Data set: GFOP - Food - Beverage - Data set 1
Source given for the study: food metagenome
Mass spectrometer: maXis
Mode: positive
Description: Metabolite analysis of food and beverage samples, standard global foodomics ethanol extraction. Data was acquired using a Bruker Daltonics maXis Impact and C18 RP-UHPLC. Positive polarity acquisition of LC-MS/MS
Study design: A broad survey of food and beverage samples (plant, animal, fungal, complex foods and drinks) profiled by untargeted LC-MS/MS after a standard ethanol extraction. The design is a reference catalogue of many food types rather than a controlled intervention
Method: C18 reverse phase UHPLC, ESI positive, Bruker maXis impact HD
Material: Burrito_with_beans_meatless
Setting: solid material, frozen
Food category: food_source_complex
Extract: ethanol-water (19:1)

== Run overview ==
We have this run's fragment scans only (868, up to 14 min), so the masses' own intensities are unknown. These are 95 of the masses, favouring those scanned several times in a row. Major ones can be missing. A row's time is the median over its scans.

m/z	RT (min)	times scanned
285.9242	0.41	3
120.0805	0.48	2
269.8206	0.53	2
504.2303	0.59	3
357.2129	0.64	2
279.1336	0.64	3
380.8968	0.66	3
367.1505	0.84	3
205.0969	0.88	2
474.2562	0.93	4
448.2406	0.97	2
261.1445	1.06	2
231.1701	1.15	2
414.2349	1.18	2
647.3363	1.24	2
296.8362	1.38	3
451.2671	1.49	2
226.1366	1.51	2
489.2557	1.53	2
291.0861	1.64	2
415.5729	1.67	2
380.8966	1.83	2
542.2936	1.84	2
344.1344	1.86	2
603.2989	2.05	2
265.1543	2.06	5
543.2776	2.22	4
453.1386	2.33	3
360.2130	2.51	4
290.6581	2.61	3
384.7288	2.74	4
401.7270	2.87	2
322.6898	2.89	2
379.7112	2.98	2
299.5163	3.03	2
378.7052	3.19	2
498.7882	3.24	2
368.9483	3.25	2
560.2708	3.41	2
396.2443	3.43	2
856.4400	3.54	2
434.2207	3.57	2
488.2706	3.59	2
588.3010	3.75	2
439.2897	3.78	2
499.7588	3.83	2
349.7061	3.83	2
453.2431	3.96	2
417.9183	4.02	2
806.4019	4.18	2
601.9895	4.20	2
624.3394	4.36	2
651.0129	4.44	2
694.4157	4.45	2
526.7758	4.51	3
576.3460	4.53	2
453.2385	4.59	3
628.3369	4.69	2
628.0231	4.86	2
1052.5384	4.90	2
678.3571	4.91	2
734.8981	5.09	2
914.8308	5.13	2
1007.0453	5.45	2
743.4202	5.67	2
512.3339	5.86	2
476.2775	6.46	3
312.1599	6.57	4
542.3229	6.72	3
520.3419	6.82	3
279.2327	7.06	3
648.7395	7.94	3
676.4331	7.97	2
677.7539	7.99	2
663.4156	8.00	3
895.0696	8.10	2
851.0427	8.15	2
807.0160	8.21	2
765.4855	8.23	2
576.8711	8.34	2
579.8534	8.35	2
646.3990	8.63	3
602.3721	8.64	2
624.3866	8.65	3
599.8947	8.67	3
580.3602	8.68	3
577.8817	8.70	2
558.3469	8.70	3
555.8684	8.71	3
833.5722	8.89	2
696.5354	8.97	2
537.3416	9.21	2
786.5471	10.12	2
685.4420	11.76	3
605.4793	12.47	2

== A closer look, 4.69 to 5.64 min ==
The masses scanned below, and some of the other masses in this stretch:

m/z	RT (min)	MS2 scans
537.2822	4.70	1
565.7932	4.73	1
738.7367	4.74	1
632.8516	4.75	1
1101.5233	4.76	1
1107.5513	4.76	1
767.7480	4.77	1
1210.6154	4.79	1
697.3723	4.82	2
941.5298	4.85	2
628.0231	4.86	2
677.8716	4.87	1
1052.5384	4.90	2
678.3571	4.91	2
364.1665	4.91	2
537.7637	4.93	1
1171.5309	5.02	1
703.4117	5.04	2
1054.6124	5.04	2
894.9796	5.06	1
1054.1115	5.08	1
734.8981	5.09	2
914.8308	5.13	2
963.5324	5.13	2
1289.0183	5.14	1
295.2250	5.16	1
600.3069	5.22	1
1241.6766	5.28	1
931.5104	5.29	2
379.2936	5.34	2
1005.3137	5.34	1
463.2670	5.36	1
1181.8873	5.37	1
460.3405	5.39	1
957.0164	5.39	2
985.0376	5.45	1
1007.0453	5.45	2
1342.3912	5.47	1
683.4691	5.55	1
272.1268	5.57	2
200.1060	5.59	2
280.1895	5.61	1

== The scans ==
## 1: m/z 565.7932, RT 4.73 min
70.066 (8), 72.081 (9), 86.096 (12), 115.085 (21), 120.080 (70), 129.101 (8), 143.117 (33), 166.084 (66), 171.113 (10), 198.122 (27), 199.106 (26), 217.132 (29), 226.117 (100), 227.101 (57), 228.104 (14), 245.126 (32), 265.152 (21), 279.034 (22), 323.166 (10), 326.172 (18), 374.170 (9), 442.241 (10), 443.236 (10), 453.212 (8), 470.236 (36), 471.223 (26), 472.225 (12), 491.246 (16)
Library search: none. Formula: undetermined. Low-mass fragments fit 115.085 C5H11N2O+, 86.096 C5H12N+, 72.081 C4H10N+, 70.066 C4H8N+.

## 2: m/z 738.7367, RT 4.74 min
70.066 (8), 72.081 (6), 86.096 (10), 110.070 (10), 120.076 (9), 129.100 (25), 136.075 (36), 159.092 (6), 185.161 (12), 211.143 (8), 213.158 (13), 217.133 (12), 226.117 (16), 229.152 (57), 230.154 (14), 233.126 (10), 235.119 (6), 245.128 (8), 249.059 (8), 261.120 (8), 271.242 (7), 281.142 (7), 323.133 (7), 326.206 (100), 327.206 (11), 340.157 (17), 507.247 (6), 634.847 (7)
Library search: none. Formula: undetermined. Low-mass fragments fit 86.096 C5H12N+, 72.081 C4H10N+, 70.066 C4H8N+.

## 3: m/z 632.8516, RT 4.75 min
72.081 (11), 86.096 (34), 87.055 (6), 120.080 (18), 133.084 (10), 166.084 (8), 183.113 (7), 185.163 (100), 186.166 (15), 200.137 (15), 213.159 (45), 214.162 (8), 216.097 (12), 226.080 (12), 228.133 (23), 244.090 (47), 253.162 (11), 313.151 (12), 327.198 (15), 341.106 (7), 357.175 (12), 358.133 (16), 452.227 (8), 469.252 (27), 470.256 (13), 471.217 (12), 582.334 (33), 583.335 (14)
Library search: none. Formula: undetermined. Low-mass fragments fit 87.055 C3H7N2O+, 86.096 C5H12N+, 72.081 C4H10N+. Possible markers: 86.096 (leucine or isoleucine immonium).

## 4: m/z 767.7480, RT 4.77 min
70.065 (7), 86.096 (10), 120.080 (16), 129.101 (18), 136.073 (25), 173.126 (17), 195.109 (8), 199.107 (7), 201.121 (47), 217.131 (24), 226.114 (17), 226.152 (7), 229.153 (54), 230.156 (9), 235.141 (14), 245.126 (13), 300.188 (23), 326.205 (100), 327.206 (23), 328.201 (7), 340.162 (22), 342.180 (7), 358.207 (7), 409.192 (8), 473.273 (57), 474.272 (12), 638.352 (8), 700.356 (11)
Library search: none. Formula: undetermined. Low-mass fragments fit 86.096 C5H12N+, 70.065 C4H8N+.

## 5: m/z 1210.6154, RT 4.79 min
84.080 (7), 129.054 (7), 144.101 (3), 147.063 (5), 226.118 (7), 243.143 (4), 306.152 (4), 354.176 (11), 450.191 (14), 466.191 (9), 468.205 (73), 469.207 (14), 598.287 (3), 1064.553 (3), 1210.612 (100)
Ion formula probably C57H96NO26+. (p = 0.54).
Peak formulas, by exact mass:
1210.612: C57H96NO26+ (precursor)
354.176: C14H28NO9+
306.152: C13H24NO7+
147.063: C6H11O4+
144.101: C7H14NO2+
129.054: C6H9O3+
84.080: C5H10N+

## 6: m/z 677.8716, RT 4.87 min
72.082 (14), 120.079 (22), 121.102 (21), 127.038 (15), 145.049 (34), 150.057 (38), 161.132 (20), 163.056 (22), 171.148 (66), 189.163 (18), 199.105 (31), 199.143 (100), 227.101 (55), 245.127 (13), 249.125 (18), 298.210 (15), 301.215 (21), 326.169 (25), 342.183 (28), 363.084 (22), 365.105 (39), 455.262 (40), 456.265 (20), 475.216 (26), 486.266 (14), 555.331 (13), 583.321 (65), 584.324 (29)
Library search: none. Formula: undetermined. Low-mass fragments fit 121.102 C9H13+, 72.082 C4H10N+.

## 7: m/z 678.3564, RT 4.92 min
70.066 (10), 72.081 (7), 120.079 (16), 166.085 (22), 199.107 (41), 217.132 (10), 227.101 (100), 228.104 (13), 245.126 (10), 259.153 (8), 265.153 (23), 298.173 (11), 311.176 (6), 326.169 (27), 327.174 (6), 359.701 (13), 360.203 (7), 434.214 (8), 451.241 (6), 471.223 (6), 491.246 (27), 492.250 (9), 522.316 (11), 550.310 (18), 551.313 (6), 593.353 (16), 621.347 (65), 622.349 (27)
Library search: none. Formula: undetermined. Low-mass fragments fit 72.081 C4H10N+, 70.066 C4H8N+.

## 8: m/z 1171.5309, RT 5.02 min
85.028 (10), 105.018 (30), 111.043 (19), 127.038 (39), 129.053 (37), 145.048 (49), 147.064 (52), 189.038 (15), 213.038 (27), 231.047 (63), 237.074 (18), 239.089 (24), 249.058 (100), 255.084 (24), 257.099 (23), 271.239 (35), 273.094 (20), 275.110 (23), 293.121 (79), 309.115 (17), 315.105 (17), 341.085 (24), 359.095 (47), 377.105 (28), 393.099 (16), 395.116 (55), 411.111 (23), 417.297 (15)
Composition C53H87O28+; not identified further. (p = 0.91). Likely class: Prenol lipids.
Peak formulas, by exact mass:
417.297: C26H41O4+
359.095: C15H19O10+
341.085: C15H17O9+
315.105: C14H19O8+
309.115: C12H21O9+
293.121: C12H21O8+
275.110: C12H19O7+
273.094: C12H17O7+
271.239: C20H31+
257.099: C12H17O6+
255.084: C12H15O6+
249.058: C9H13O8+
239.089: C12H15O5+
237.074: C12H13O5+
231.047: C9H11O7+
213.038: C9H9O6+
189.038: C7H9O6+
147.064: C6H11O4+
145.048: C6H9O4+
129.053: C6H9O3+
127.038: C6H7O3+
111.043: C6H7O2+
105.018: C3H5O4+
85.028: C4H5O2+

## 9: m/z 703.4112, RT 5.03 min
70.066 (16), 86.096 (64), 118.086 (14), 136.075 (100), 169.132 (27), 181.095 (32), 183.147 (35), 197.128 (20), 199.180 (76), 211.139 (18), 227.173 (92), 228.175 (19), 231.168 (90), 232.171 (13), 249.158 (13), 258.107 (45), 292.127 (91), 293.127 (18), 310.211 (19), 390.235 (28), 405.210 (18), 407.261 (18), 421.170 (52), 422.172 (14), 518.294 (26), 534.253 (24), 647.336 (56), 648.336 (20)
Formula only (level 4): C46H52F2N2O2, [M+H]+.
Peak formulas, by exact mass:
647.336: C42H45F2N2O2+
405.210: C26H27F2N2+
258.107: C16H14F2N+
249.158: C14H21N2O2+
231.168: C12H21F2N2+
227.173: C12H23N2O2+
199.180: C11H23N2O+
197.128: C10H17N2O2+
183.147: C10H19N2O+
181.095: C9H13N2O2+
169.132: C9H17N2O+
136.075: C8H10NO+
118.086: C5H12NO2+
86.096: C5H12N+
70.066: C4H8N+

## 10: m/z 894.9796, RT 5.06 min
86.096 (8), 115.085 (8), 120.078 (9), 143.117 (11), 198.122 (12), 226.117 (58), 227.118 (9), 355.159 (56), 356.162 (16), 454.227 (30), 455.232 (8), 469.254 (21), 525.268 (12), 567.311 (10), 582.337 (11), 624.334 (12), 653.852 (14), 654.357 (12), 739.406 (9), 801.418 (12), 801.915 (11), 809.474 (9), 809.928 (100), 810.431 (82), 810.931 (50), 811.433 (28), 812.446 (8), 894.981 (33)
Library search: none. Formula: undetermined. Low-mass fragments fit 115.085 C5H11N2O+, 86.096 C5H12N+.

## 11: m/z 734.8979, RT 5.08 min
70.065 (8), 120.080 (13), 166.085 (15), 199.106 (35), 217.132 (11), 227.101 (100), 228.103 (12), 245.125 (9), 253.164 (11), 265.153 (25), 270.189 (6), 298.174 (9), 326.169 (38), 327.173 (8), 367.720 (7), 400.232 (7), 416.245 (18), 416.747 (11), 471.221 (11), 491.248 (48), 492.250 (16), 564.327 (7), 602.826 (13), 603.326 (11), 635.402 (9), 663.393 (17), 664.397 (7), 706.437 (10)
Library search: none. Formula: undetermined. Low-mass fragments fit 70.065 C4H8N+.

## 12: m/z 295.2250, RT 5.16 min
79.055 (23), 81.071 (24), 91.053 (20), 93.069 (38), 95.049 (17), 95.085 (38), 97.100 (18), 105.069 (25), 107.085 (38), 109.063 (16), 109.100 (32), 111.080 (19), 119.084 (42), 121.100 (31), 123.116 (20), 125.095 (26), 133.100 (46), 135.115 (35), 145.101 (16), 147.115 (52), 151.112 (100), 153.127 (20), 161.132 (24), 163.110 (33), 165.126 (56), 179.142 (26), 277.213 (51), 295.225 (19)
Composition C18H31O3+; not identified further. (p = 1.00).
Peak formulas, by exact mass:
295.225: C18H31O3+ (precursor)
277.213: C18H29O2+
179.142: C12H19O+
165.126: C11H17O+
163.110: C11H15O+
161.132: C12H17+
153.127: C10H17O+
151.112: C10H15O+
147.115: C11H15+
145.101: C11H13+
133.100: C10H13+
125.095: C8H13O+
123.116: C9H15+
121.100: C9H13+
119.084: C9H11+
111.080: C7H11O+
109.100: C8H13+
109.063: C7H9O+
107.085: C8H11+
105.069: C8H9+
97.100: C7H13+
95.085: C7H11+
95.049: C6H7O+
93.069: C7H9+
91.053: C7H7+
81.071: C6H9+
79.055: C6H7+

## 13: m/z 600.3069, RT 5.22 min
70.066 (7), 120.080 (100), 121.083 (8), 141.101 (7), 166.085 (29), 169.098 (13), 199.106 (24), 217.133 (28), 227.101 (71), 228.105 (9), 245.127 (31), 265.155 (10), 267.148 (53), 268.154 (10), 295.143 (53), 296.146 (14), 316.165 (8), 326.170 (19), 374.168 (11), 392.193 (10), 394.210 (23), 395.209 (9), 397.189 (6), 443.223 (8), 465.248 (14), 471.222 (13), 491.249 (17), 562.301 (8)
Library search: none. Formula: undetermined. Low-mass fragments fit 70.066 C4H8N+.

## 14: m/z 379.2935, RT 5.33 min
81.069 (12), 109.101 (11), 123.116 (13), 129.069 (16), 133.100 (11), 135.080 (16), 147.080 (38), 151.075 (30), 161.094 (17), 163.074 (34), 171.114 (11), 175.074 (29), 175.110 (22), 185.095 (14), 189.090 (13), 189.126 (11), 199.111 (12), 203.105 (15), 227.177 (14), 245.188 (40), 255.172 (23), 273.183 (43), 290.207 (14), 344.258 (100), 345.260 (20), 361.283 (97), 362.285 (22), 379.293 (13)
C22H39N2O3+; most likely C22H38N2O3 as [M+H]+. No structure assigned. (p = 0.87).
Peak formulas, by exact mass:
379.293: C22H39N2O3+ (precursor)
361.283: C22H37N2O2+
344.258: C22H34NO2+
290.207: C18H28NO2+
255.172: C13H23N2O3+
227.177: C12H23N2O2+
203.105: C13H15O2+
199.111: C14H15O+
189.126: C13H17O+
189.090: C12H13O2+
185.095: C13H13O+
175.110: C12H15O+
175.074: C11H11O2+
171.114: C8H15N2O2+
163.074: C10H11O2+
161.094: C11H13O+
151.075: C9H11O2+
147.080: C10H11O+
135.080: C9H11O+
133.100: C10H13+
129.069: C10H9+
123.116: C9H15+
109.101: C8H13+
81.069: C6H9+

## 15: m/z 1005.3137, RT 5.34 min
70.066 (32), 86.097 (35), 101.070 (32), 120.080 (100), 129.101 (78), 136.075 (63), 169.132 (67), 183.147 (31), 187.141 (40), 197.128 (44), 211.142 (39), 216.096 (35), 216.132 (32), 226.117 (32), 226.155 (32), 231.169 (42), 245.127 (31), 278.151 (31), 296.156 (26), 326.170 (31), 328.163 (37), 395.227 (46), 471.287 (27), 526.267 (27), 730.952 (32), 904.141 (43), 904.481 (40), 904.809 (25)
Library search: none. Formula: undetermined. Low-mass fragments fit 101.070 C4H9N2O+, 86.097 C5H12N+, 70.066 C4H8N+. Possible markers: 86.097 (leucine or isoleucine immonium), 70.066 (proline immonium).

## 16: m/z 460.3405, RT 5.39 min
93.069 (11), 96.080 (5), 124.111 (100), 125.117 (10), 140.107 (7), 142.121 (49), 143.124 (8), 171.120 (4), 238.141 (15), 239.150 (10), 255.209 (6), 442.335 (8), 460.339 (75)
Composition C28H46NO4+; not identified further. (p = 0.98).
Peak formulas, by exact mass:
460.339: C28H46NO4+ (precursor)
442.335: C28H44NO3+
255.209: C19H27+
238.141: C13H20NO3+
142.121: C8H16NO+
140.107: C8H14NO+
124.111: C8H14N+
96.080: C6H10N+
93.069: C7H9+

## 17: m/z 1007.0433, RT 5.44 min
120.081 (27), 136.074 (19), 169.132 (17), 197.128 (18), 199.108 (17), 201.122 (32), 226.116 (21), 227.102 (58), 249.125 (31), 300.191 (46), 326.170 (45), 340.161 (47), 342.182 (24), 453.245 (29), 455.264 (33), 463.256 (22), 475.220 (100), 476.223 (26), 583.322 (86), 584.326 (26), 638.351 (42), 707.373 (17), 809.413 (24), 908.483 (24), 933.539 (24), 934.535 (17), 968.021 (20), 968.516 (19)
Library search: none. Formula: undetermined.

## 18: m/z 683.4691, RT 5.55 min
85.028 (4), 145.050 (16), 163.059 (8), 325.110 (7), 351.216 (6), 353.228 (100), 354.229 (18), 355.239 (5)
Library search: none. Tentative formulas, best first: C36H68NaO10+ 0.26.

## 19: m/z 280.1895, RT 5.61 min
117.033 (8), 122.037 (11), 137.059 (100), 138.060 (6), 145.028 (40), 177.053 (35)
Composition C16H26NO3+; not identified further. (p = 1.00). Likely class: Phenols.
Peak formulas, by exact mass:
145.028: C9H5O2+
137.059: C8H9O2+
117.033: C8H5O+

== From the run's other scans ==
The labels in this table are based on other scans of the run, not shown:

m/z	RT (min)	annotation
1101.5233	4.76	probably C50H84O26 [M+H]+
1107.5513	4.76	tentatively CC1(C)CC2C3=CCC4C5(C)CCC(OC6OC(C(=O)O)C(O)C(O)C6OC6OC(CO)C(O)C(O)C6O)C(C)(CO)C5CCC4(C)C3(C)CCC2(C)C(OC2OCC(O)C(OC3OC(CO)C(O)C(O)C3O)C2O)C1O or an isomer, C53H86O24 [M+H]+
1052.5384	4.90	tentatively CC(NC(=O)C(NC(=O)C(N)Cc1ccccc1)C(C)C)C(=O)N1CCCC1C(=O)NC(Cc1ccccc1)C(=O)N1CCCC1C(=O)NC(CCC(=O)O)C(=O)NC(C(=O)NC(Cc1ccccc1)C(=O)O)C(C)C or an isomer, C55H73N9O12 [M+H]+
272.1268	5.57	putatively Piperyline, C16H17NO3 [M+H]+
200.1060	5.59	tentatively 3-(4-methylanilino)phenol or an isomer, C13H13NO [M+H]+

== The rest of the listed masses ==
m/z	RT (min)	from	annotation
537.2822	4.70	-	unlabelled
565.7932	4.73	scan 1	unlabelled
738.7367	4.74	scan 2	unlabelled
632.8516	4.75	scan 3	unlabelled
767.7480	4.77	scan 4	unlabelled
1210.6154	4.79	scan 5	tentatively C57H96NO26+
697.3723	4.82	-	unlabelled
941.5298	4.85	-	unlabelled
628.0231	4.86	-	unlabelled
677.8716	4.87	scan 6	unlabelled
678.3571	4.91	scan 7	unlabelled
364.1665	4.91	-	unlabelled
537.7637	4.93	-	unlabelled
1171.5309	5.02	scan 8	C53H87O28+
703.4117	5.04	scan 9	probably C46H52F2N2O2 [M+H]+
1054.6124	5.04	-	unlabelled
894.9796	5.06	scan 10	unlabelled
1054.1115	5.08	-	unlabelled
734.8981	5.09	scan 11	unlabelled
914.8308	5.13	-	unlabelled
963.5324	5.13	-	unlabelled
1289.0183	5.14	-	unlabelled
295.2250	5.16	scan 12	C18H31O3+
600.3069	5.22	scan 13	unlabelled
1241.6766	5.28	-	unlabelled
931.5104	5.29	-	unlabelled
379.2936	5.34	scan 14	probably C22H38N2O3 [M+H]+
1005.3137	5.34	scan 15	unlabelled
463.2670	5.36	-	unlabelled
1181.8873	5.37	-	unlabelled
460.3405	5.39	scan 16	C28H46NO4+
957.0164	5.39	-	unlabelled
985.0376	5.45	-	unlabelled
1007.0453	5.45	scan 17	unlabelled
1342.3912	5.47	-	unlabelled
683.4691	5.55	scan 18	unlabelled
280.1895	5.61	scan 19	C16H26NO3+